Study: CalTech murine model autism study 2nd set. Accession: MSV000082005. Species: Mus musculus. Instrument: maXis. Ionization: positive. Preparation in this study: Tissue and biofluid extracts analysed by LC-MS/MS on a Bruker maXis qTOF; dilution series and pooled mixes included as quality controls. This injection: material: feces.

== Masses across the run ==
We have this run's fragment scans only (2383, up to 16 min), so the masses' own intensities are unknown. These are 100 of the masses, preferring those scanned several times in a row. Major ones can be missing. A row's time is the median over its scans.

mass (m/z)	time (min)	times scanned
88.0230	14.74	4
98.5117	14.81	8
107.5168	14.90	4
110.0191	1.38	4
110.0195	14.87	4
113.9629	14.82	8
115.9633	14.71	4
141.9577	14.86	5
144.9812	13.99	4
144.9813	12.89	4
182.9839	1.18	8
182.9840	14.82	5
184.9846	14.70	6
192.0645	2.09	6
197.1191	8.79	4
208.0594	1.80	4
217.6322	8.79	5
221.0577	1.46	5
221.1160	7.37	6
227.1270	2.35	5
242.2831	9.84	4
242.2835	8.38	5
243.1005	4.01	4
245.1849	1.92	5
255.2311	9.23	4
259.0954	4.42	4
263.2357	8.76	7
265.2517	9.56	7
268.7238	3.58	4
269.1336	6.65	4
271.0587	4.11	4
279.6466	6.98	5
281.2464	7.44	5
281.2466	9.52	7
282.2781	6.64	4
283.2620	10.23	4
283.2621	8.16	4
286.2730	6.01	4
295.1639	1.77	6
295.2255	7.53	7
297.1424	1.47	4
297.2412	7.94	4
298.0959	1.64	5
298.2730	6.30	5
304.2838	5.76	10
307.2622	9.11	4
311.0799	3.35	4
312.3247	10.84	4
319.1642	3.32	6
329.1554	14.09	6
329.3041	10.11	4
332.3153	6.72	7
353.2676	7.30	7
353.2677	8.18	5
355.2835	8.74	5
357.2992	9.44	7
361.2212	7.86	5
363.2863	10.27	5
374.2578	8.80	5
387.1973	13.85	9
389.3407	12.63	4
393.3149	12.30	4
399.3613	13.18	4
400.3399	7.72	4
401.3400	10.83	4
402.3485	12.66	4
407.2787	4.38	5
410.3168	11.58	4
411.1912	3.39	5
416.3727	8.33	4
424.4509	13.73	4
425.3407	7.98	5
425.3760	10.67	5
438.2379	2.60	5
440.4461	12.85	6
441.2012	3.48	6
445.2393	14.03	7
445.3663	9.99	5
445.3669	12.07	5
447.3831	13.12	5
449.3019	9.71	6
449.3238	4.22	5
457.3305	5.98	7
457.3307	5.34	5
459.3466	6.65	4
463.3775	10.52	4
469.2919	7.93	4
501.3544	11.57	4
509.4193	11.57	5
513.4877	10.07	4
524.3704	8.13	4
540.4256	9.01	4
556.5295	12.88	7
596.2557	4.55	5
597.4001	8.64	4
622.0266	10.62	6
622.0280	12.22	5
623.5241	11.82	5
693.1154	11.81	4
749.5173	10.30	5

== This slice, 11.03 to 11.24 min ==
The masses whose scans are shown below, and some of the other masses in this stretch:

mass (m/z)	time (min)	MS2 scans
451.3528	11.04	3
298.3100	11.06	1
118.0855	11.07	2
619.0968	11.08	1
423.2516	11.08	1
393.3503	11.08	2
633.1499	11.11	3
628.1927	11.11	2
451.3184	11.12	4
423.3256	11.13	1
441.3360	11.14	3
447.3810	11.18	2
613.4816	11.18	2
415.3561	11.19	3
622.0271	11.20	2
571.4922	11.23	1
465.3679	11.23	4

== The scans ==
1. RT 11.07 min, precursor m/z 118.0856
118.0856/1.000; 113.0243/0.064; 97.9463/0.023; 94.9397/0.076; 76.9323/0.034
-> Ion formula probably C5H12NO2+.

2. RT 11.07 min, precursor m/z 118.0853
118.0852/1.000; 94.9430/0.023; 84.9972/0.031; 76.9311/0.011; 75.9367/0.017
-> Ion formula probably C5H12NO2+.

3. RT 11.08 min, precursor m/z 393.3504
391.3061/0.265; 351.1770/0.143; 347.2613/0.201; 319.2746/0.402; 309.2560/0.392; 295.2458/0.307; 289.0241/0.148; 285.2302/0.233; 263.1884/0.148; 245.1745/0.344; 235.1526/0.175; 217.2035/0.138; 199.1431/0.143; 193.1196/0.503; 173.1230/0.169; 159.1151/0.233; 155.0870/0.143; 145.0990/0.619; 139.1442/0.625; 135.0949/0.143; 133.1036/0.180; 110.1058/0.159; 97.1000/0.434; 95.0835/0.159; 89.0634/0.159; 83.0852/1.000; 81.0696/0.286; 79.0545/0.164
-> Low-mass fragments fit 97.1000 C7H13+, 83.0852 C6H11+, 81.0696 C6H9+, 79.0545 C6H7+.

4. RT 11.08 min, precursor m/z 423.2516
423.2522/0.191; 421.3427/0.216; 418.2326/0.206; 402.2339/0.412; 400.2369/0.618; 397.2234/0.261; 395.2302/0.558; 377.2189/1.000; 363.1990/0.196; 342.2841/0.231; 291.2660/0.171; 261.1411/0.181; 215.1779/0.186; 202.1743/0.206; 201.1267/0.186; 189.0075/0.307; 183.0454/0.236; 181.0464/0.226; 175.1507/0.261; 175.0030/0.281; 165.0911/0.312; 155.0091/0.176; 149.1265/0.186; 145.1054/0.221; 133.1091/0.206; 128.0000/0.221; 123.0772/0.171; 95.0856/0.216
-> Low-mass fragments fit 165.0911 C10H13O2+, 95.0856 C7H11+.

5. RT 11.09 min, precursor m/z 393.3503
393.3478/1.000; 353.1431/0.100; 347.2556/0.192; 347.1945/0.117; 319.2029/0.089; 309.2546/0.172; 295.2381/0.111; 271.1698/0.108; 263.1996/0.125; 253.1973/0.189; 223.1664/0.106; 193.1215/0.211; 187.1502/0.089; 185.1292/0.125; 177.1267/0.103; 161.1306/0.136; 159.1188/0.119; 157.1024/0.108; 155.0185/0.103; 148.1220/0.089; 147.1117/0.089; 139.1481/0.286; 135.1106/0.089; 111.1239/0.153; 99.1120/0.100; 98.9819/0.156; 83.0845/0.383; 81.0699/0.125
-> Low-mass fragments fit 147.1117 C6H15N2O2+, 139.1481 C10H19+, 83.0845 C6H11+, 81.0699 C6H9+.

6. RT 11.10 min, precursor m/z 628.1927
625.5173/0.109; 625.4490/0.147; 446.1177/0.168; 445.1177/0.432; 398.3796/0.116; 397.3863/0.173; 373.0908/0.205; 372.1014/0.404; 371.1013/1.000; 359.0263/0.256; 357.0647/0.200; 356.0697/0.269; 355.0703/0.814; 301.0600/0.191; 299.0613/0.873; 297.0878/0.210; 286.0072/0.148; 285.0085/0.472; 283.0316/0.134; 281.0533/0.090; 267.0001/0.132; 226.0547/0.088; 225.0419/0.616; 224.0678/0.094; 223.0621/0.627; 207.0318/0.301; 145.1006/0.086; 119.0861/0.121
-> Reads as siloxane background ion.

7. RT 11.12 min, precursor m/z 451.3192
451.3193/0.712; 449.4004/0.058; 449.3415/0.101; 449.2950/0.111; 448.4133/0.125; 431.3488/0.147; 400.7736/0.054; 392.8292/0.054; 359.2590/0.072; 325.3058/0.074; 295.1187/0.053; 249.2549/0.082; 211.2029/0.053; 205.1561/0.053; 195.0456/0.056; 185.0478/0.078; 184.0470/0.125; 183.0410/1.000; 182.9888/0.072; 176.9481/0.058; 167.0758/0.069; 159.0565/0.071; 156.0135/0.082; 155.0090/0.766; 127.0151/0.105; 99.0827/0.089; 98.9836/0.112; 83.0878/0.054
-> Ion formula probably C30H43O3+. This spectrum alone may not be enough to confirm it. Some main peaks are unassigned, so the spectrum may be mixed.

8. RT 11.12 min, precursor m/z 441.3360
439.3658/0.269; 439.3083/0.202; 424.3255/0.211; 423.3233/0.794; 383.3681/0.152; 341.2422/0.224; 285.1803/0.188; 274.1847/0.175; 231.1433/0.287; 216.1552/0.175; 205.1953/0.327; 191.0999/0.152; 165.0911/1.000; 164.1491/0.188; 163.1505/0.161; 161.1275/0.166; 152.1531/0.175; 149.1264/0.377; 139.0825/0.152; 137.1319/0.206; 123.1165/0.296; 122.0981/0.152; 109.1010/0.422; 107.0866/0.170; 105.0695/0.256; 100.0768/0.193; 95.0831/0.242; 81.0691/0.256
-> Neutral losses: H2O to 423.3233. Ion formula C29H45O3+; adduct and structure open. Some main peaks are unassigned, so the spectrum may be mixed.

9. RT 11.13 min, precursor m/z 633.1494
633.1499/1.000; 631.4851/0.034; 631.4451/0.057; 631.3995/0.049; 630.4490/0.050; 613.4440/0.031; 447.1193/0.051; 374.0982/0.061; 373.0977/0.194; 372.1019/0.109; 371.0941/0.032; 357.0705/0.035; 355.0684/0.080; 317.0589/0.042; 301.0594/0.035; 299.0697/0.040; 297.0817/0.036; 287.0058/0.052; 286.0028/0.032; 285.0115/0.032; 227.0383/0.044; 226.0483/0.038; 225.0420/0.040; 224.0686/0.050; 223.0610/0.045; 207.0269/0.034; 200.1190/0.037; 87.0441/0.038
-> Low-mass fragments fit 87.0441 C4H7O2+.

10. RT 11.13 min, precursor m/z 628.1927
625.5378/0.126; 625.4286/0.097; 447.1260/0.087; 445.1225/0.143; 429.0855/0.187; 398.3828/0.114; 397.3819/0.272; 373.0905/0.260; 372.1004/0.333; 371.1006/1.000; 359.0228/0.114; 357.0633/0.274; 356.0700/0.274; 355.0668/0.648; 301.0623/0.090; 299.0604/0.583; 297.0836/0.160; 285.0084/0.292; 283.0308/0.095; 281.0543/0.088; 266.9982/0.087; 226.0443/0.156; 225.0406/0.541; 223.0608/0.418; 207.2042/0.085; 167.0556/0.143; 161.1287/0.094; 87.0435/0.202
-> Reads as siloxane background ion. A better scan would help confirm this.

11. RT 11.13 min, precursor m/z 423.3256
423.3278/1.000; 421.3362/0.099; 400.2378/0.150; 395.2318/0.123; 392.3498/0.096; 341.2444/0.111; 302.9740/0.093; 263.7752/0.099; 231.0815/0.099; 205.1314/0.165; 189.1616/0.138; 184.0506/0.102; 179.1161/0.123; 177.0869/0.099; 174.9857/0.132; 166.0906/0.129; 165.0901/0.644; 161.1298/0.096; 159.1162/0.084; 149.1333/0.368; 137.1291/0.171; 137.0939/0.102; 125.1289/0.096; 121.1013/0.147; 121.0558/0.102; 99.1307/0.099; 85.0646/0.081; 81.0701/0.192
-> Low-mass fragments fit 159.1162 C12H15+, 121.1013 C9H13+, 81.0701 C6H9+.

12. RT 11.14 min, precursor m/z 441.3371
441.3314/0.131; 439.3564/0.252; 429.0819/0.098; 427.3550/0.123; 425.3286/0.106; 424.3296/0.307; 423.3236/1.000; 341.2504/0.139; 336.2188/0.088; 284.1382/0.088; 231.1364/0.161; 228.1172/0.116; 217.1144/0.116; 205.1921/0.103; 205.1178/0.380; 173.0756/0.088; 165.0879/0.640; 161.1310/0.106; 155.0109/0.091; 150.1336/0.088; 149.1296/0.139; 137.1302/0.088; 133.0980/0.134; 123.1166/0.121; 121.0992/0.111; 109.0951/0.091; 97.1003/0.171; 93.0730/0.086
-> Ion formula probably C29H45O3+.

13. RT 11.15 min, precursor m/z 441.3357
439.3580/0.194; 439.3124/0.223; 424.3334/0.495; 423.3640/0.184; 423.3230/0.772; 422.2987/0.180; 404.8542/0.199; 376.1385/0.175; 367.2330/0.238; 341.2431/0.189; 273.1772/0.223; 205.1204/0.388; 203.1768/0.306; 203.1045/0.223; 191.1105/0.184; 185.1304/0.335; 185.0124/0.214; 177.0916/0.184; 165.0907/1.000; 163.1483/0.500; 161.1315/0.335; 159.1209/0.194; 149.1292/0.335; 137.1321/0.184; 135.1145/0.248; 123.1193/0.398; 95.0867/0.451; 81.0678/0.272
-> Neutral losses: H2O to 423.3230. Ion formula C29H45O3+; adduct and structure open. Some main peaks are unassigned, so the spectrum may be mixed.

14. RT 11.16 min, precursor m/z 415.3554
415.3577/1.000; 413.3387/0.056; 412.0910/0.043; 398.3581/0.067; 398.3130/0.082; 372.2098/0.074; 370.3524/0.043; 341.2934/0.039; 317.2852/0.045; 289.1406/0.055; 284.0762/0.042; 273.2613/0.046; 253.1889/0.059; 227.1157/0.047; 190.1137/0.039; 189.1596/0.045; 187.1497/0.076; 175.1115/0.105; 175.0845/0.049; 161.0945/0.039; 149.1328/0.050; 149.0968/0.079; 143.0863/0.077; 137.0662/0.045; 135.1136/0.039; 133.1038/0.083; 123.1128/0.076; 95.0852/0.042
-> Ion formula probably C28H47O2+.

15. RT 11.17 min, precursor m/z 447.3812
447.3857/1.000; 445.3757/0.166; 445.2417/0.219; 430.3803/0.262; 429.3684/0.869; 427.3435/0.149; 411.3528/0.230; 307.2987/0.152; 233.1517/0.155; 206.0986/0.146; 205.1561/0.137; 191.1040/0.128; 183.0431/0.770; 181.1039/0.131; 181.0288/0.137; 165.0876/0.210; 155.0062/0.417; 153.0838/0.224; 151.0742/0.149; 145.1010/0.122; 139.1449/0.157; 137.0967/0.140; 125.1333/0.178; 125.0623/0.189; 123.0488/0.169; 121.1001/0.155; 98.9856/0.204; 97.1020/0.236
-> Neutral losses: H2O to 429.3684. Low-mass fragments fit 145.1010 C11H13+, 121.1001 C9H13+.

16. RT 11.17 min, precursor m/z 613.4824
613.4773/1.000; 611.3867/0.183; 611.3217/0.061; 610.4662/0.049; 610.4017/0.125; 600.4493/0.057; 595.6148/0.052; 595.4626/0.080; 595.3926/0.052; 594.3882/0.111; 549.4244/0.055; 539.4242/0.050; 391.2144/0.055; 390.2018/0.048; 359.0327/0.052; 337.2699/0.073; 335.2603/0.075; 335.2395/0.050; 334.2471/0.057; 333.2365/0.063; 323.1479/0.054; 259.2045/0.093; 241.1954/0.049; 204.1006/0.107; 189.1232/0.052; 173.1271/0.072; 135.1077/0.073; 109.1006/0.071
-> Ion formula probably C39H65O5+.

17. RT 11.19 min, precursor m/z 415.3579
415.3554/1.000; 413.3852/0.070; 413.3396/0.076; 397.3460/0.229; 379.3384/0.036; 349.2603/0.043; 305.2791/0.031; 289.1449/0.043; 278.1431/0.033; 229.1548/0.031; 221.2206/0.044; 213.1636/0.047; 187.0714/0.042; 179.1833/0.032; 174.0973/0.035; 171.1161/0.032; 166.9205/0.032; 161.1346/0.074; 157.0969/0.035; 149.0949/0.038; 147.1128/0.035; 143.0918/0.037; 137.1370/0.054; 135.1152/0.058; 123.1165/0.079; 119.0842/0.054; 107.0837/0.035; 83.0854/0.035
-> Neutral losses: H2O to 397.3460. Ion formula C28H47O2+; adduct and structure open. A better scan would help confirm this.

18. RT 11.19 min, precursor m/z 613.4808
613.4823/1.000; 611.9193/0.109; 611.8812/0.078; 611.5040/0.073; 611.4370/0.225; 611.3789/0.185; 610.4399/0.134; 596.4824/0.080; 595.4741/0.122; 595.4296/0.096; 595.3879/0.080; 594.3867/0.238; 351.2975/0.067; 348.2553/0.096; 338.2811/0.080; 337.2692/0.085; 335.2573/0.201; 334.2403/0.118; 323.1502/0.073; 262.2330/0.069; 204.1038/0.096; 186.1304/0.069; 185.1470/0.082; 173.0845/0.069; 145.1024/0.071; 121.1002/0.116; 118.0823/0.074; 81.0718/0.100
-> Ion formula probably C39H65O5+.

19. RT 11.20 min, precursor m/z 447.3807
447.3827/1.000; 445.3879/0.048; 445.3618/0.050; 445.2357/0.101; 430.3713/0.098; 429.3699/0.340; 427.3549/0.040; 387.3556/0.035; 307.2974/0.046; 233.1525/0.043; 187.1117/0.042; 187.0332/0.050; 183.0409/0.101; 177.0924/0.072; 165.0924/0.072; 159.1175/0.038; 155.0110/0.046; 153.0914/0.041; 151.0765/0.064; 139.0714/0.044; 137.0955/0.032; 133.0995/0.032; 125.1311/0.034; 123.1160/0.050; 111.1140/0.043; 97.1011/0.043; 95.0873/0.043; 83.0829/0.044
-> Neutral losses: H2O to 429.3699. Ion formula probably C29H51O3+.

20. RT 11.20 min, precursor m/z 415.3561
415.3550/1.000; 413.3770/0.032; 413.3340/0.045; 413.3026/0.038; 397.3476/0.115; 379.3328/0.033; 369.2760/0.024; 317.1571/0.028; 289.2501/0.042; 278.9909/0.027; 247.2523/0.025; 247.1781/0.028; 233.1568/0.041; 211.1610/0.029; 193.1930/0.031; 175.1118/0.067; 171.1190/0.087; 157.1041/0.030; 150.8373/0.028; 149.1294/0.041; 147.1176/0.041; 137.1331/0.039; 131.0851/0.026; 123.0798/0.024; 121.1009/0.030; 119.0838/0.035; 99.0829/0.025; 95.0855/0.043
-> Neutral losses: 2 H2O to 379.3328. Ion formula C28H47O2+; adduct and structure open.

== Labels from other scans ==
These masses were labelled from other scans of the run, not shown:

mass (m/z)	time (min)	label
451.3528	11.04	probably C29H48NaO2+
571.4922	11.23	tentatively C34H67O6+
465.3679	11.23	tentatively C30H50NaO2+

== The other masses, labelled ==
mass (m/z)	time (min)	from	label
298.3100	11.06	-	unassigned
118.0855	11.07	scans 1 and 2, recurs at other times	tentatively C5H12NO2+ (perhaps background, or a peak's tail)
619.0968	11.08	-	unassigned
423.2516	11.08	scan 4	unassigned
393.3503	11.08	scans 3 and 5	unassigned
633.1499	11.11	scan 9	unassigned
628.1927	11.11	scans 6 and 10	probably a siloxane background ion
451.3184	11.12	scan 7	tentatively C30H43O3+ (the spectrum may be mixed)
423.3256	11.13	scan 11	unassigned
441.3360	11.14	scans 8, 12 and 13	probably C29H45O3+ (the spectrum may be mixed)
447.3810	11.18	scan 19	tentatively C29H51O3+
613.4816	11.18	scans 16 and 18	tentatively C39H65O5+
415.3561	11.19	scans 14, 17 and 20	tentatively C28H47O2+
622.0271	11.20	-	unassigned